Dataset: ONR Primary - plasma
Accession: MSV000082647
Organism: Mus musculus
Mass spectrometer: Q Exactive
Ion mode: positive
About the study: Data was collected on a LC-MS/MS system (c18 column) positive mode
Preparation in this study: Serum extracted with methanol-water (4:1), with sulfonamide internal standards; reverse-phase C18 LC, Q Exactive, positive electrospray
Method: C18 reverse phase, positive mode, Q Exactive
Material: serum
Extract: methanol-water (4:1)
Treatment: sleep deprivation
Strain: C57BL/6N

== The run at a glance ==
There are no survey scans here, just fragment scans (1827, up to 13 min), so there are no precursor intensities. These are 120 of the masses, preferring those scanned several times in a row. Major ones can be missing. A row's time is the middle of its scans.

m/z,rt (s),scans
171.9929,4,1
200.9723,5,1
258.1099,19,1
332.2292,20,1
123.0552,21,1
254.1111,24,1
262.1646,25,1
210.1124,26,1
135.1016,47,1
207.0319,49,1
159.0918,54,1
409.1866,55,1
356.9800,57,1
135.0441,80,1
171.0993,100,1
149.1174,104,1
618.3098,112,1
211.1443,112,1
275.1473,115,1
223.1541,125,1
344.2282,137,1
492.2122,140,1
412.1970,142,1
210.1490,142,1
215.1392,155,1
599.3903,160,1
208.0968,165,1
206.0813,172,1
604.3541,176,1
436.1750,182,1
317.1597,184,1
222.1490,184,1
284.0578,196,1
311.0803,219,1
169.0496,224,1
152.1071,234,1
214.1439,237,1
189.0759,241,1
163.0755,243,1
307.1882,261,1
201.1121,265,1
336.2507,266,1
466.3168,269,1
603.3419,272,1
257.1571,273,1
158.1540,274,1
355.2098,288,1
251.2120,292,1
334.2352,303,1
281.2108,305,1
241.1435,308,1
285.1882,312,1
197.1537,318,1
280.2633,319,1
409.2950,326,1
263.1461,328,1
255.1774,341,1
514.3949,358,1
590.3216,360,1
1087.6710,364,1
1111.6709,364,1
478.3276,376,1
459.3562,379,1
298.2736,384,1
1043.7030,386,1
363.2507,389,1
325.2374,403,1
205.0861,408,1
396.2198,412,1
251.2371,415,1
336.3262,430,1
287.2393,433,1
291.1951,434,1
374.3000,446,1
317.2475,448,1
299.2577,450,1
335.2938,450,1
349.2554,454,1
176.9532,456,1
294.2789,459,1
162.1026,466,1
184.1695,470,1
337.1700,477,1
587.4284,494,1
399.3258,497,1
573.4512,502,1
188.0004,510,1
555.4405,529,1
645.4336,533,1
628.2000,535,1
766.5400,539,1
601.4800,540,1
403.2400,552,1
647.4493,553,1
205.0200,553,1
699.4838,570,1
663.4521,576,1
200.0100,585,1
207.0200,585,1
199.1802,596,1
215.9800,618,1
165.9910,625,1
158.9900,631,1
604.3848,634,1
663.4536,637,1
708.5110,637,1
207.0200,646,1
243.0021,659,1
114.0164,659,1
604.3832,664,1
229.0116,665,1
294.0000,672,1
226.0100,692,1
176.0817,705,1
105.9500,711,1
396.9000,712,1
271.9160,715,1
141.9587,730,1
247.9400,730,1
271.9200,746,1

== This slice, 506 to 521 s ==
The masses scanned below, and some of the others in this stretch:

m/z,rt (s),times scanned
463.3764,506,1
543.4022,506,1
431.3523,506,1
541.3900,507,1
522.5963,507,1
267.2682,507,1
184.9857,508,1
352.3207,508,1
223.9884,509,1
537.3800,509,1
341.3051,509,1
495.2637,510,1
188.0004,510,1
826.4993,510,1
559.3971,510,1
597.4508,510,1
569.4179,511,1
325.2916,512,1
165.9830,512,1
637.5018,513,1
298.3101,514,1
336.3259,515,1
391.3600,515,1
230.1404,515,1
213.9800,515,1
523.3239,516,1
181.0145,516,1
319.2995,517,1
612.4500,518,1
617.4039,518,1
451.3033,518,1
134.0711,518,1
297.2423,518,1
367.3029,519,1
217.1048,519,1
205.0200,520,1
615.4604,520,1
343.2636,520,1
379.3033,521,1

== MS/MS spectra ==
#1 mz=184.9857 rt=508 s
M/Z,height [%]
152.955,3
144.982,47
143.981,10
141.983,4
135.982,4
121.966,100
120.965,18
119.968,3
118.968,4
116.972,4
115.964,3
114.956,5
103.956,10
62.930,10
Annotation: Reads as inorganic or metal-containing ion. Confidence 0.80.

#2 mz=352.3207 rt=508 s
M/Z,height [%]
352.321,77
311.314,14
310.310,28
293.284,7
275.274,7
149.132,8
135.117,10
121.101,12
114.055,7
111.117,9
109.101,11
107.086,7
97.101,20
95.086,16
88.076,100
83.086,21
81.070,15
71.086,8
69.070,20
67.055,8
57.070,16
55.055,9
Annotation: Composition C22H42NO2+; not identified further. A better scan would help confirm this. Confidence 0.92.
Annotated peaks:
- m/z 55.055 C4H7+
- m/z 57.070 C4H9+
- m/z 67.055 C5H7+
- m/z 69.070 C5H9+
- m/z 71.086 C5H11+
- m/z 81.070 C6H9+
- m/z 83.086 C6H11+
- m/z 88.076 C4H10NO+
- m/z 95.086 C7H11+
- m/z 97.101 C7H13+
- m/z 107.086 C8H11+
- m/z 109.101 C8H13+
- m/z 111.117 C8H15+
- m/z 114.055 C5H8NO2+
- m/z 121.101 C9H13+
- m/z 135.117 C10H15+
- m/z 149.132 C11H17+
- m/z 275.274 C20H35+ (C2H7NO2 lost)
- m/z 293.284 C20H37O+ (C2H5NO lost)
- m/z 310.310 C20H40NO+ (C2H2O lost)
- m/z 352.321 C22H42NO2+ (precursor)

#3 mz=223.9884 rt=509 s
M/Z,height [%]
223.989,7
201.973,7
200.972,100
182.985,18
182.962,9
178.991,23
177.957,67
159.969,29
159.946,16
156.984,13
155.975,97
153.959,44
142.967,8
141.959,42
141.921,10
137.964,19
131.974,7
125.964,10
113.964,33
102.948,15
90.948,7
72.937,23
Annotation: Reads as inorganic or metal-containing ion. Confidence 0.80.

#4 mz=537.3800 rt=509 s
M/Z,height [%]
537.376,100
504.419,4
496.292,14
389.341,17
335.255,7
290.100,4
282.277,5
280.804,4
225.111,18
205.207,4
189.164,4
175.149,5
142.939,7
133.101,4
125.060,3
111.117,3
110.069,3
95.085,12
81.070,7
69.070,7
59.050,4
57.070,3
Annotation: By mass alone: 133.101 C10H13+, 125.060 C7H9O2+, 111.117 C8H15+, 95.085 C7H11+, 81.070 C6H9+, 69.070 C5H9+, 59.050 C3H7O+, 57.070 C4H9+.

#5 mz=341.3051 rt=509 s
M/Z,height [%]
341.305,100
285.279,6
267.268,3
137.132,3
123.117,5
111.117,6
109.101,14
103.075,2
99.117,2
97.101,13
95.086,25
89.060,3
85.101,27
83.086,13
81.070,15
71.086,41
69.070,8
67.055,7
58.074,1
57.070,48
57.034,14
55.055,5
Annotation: A weak lead: MG 18:0, C21H42O4, [M+H-H2O]+. Confidence 0.58.
Annotated peaks:
- m/z 55.055 C4H7+
- m/z 57.034 C3H5O+
- m/z 57.070 C4H9+
- m/z 67.055 C5H7+
- m/z 69.070 C5H9+
- m/z 71.086 C5H11+
- m/z 81.070 C6H9+
- m/z 83.086 C6H11+
- m/z 85.101 C6H13+
- m/z 95.086 C7H11+
- m/z 97.101 C7H13+
- m/z 103.075 C5H11O2+
- m/z 109.101 C8H13+
- m/z 111.117 C8H15+
- m/z 123.117 C9H15+
- m/z 137.132 C10H17+
- m/z 267.268 C18H35O+ (C3H6O2 lost)
- m/z 285.279 C18H37O2+ (C3H4O lost)
- m/z 341.305 C21H41O3+ (precursor)

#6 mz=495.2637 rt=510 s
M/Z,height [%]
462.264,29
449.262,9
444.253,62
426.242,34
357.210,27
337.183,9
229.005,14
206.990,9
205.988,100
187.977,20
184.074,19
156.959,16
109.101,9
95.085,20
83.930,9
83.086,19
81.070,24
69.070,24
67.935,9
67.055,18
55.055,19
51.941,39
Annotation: By mass alone: 109.101 C8H13+, 95.085 C7H11+, 83.086 C6H11+, 81.070 C6H9+, 69.070 C5H9+, 67.055 C5H7+, 55.055 C4H7+.

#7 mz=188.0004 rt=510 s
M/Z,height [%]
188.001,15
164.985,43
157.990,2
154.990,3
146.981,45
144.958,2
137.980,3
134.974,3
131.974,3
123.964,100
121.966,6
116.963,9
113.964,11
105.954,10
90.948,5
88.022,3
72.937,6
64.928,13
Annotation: Reads as inorganic or metal-containing ion. Confidence 0.80.

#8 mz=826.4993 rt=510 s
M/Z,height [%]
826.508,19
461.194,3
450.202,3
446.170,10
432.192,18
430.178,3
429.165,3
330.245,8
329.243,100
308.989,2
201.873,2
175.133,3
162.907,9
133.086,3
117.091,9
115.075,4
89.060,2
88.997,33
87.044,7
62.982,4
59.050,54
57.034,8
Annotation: By mass alone: 117.091 C6H13O2+, 87.044 C4H7O2+, 59.050 C3H7O+, 57.034 C3H5O+.

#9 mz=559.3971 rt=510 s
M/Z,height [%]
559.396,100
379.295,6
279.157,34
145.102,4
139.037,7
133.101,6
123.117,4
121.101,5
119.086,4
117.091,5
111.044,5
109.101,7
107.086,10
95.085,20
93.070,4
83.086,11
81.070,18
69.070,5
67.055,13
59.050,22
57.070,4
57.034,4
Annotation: By mass alone: 145.102 C11H13+, 133.101 C10H13+, 123.117 C9H15+, 121.101 C9H13+, 119.086 C9H11+, 117.091 C6H13O2+, 111.044 C6H7O2+, 109.101 C8H13+, 107.086 C8H11+, 95.085 C7H11+, 93.070 C7H9+, 83.086 C6H11+, 81.070 C6H9+, 69.070 C5H9+, 67.055 C5H7+, 59.050 C3H7O+, 57.070 C4H9+, 57.034 C3H5O+. Formula candidates: C32H56NaO6+ 0.09.

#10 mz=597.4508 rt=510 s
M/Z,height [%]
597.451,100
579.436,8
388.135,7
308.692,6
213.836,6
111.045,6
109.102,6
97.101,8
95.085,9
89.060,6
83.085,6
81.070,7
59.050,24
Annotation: By mass alone: 111.045 C6H7O2+, 109.102 C8H13+, 97.101 C7H13+, 95.085 C7H11+, 89.060 C4H9O2+, 83.085 C6H11+, 81.070 C6H9+, 59.050 C3H7O+.

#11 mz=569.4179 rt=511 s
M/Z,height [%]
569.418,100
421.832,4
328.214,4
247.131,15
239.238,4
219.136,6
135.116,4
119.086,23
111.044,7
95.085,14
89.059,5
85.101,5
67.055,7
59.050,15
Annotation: By mass alone: 119.086 C9H11+, 111.044 C6H7O2+, 95.085 C7H11+, 89.059 C4H9O2+, 85.101 C6H13+, 67.055 C5H7+, 59.050 C3H7O+. Formula candidates: C34H58NaO5+ 0.12.

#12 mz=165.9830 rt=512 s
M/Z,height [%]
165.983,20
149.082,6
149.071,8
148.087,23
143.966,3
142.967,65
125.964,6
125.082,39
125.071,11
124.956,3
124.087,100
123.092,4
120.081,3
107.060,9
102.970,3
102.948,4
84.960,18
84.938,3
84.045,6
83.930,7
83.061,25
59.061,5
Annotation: No confident match or formula.

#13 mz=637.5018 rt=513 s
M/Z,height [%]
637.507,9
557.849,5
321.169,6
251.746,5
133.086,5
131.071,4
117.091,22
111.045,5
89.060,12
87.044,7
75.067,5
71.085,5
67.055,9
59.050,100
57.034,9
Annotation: By mass alone: 117.091 C6H13O2+, 89.060 C4H9O2+, 87.044 C4H7O2+, 67.055 C5H7+, 59.050 C3H7O+, 57.034 C3H5O+. Formula candidates: C38H69O7+ 0.37.

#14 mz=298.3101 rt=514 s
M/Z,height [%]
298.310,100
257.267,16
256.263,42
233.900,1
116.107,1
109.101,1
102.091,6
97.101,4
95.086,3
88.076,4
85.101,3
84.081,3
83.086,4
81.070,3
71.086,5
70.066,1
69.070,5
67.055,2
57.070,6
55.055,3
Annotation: C19H40NO+; most likely C19H39NO as [M+H]+. No structure assigned. Confidence 0.82.
Annotated peaks:
- m/z 55.055 C4H7+
- m/z 57.070 C4H9+
- m/z 69.070 C5H9+
- m/z 71.086 C5H11+
- m/z 81.070 C6H9+
- m/z 83.086 C6H11+
- m/z 84.081 C5H10N+
- m/z 85.101 C6H13+
- m/z 88.076 C4H10NO+
- m/z 95.086 C7H11+
- m/z 97.101 C7H13+
- m/z 102.091 C5H12NO+
- m/z 256.263 C16H34NO+ (C3H6 lost)
- m/z 298.310 C19H40NO+ (precursor)

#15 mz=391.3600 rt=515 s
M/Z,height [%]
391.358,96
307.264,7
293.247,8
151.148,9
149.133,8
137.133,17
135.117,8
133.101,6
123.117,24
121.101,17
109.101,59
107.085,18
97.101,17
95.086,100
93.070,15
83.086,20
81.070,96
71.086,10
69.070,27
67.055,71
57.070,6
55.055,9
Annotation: By mass alone: 151.148 C11H19+, 149.133 C11H17+, 137.133 C10H17+, 135.117 C10H15+, 133.101 C10H13+, 123.117 C9H15+, 121.101 C9H13+, 109.101 C8H13+, 107.085 C8H11+, 97.101 C7H13+, 95.086 C7H11+, 93.070 C7H9+, 83.086 C6H11+, 81.070 C6H9+, 71.086 C5H11+, 69.070 C5H9+, 67.055 C5H7+, 57.070 C4H9+, 55.055 C4H7+.

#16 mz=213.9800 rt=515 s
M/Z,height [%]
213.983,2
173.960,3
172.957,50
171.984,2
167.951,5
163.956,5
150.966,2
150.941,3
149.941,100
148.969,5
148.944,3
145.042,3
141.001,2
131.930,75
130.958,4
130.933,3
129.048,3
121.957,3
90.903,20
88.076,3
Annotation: Reads as inorganic or metal-containing ion. Confidence 0.80.

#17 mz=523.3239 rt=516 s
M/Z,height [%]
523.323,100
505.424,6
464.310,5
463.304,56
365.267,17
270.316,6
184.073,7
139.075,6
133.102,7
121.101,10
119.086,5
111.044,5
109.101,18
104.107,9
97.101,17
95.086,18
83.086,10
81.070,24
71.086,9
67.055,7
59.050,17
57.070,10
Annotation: C27H48NaO8+; most likely C27H48O8 as [M+Na]+. No structure assigned. Confidence 0.95.
Annotated peaks:
- m/z 57.070 C4H9+
- m/z 59.050 C3H7O+
- m/z 67.055 C5H7+
- m/z 71.086 C5H11+
- m/z 81.070 C6H9+
- m/z 83.086 C6H11+
- m/z 95.086 C7H11+
- m/z 97.101 C7H13+
- m/z 109.101 C8H13+
- m/z 111.044 C6H7O2+
- m/z 119.086 C9H11+
- m/z 121.101 C9H13+
- m/z 133.102 C10H13+
- m/z 139.075 C8H11O2+
- m/z 365.267 C20H38NaO4+
- m/z 463.304 C25H44NaO6+ (C2H4O2 lost)
- m/z 523.323 C27H48NaO8+ (precursor)
Chance of each structure for C27H48O8 [M+Na]+:
- 2,3-diacetyloxypropyl 12-acetyloxyoctadecanoate, CCCCCCC(CCCCCCCCCCC(=O)OCC(COC(C)=O)OC(C)=O)OC(C)=O: 0.11
- CCCCCCCC(CCCCCCCCCC(=O)OCC(COC(C)=O)OC(C)=O)OC(C)=O: 0.05
- 2,3-diacetyloxypropyl 3-acetyloxyoctadecanoate, CCCCCCCCCCCCCCCC(CC(=O)OCC(COC(C)=O)OC(C)=O)OC(C)=O: 0.03
- something else: 0.81

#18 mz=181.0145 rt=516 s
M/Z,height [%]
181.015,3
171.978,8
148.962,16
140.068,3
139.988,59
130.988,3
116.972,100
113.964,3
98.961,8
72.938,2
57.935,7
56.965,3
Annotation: Reads as inorganic or metal-containing ion. Confidence 0.80.

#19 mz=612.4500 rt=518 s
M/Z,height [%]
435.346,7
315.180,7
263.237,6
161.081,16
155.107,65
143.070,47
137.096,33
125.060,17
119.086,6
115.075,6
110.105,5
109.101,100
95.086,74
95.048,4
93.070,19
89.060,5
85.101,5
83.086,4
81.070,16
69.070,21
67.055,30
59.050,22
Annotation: Ion formula probably C34H62NO8+. Confidence 0.78.
Annotated peaks:
- m/z 59.050 C3H7O+
- m/z 67.055 C5H7+
- m/z 69.070 C5H9+
- m/z 81.070 C6H9+
- m/z 83.086 C6H11+
- m/z 85.101 C6H13+
- m/z 93.070 C7H9+
- m/z 95.048 C6H7O+
- m/z 95.086 C7H11+
- m/z 109.101 C8H13+
- m/z 115.075 C6H11O2+
- m/z 119.086 C9H11+
- m/z 125.060 C7H9O2+
- m/z 137.096 C9H13O+
- m/z 143.070 C7H11O3+
- m/z 155.107 C9H15O2+
- m/z 161.081 C7H13O4+
- m/z 263.237 C18H31O+
- m/z 315.180 C16H27O6+
- m/z 435.346 C27H47O4+

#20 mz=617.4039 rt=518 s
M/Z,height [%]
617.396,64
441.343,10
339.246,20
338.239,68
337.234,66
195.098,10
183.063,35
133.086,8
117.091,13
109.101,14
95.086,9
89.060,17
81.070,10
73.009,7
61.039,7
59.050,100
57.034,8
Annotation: Ion formula probably C34H58NaO8+. Another ion of the same compound would help confirm this. Confidence 0.74.
Annotated peaks:
- m/z 57.034 C3H5O+
- m/z 59.050 C3H7O+
- m/z 81.070 C6H9+
- m/z 95.086 C7H11+
- m/z 109.101 C8H13+
- m/z 117.091 C6H13O2+
- m/z 183.063 C7H12NaO4+
- m/z 195.098 C9H16NaO3+
- m/z 337.234 C18H34NaO4+
- m/z 617.396 C34H58NaO8+ (precursor)

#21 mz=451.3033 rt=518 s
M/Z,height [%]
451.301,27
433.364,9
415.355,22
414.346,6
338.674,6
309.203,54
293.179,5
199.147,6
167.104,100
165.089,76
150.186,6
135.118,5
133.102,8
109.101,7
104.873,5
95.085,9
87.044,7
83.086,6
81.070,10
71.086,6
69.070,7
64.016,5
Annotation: Ion formula probably C24H44NaO6+. Confidence 0.71.
Annotated peaks:
- m/z 69.070 C5H9+
- m/z 71.086 C5H11+
- m/z 81.070 C6H9+
- m/z 83.086 C6H11+
- m/z 87.044 C4H7O2+
- m/z 95.085 C7H11+
- m/z 109.101 C8H13+
- m/z 133.102 C10H13+
- m/z 135.118 C10H15+
- m/z 165.089 C8H14NaO2+
- m/z 167.104 C8H16NaO2+
- m/z 309.203 C16H30NaO4+
- m/z 451.301 C24H44NaO6+ (precursor)

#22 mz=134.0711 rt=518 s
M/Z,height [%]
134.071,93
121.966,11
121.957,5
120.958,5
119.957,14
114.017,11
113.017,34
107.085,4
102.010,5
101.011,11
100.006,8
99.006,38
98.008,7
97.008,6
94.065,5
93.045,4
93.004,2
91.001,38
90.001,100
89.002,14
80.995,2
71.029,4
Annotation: Ion formula probably C7H8N3+. May be an in-source fragment. Much of the strong signal is not assigned to this ion.

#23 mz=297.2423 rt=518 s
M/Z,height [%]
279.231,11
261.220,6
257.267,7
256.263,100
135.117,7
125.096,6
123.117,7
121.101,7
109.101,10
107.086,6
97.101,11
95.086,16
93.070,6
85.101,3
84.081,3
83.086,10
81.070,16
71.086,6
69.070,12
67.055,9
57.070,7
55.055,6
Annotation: Composition C18H33O3+; not identified further. Much of the strong signal is not assigned to this ion.

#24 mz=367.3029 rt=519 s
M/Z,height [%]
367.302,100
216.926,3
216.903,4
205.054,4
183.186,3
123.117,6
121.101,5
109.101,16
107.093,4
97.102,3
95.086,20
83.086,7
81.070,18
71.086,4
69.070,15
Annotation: By mass alone: 123.117 C9H15+, 121.101 C9H13+, 109.101 C8H13+, 97.102 C7H13+, 95.086 C7H11+, 83.086 C6H11+, 81.070 C6H9+, 71.086 C5H11+, 69.070 C5H9+. Formula candidates: C23H43OS+ 0.16.

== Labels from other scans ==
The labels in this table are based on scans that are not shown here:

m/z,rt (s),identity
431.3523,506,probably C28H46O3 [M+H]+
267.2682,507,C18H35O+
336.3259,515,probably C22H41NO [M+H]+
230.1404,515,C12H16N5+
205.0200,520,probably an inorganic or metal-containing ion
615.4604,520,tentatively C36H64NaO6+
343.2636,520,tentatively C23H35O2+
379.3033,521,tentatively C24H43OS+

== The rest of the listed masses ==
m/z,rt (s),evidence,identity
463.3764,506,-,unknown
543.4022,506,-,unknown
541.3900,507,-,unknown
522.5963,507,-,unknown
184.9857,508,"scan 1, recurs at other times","probably an inorganic or metal-containing ion (perhaps background, or a peak's tail)"
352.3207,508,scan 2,probably C22H42NO2+
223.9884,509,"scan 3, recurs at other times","probably an inorganic or metal-containing ion (perhaps background, or a peak's tail)"
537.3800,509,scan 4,unknown
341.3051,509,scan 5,"tentatively MG 18:0, C21H42O4 [M+H-H2O]+"
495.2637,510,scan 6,unknown
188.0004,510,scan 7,probably an inorganic or metal-containing ion
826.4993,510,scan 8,unknown
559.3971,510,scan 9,unknown
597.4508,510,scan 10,unknown
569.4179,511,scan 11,unknown
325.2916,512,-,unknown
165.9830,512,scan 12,unknown
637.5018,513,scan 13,unknown
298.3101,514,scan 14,probably C19H39NO [M+H]+
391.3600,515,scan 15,unknown
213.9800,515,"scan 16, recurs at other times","probably an inorganic or metal-containing ion (perhaps background, or a peak's tail)"
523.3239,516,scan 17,probably C27H48O8 [M+Na]+
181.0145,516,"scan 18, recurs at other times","probably an inorganic or metal-containing ion (perhaps background, or a peak's tail)"
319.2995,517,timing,probably [M+H-NH3]+ of the molecule that gives 336.3259 (C22H41NO)
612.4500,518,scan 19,tentatively C34H62NO8+
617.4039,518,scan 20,tentatively C34H58NaO8+
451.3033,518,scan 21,tentatively C24H44NaO6+
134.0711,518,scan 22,tentatively C7H8N3+ (the spectrum may be mixed)
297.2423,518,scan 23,probably C18H33O3+ (the spectrum may be mixed)
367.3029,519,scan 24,unknown
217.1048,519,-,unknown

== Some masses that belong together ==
- At 515 s, 2 masses probably come from one molecule, C22H41NO: 336.3259 [M+H]+ and 319.2995 [M+H-NH3]+.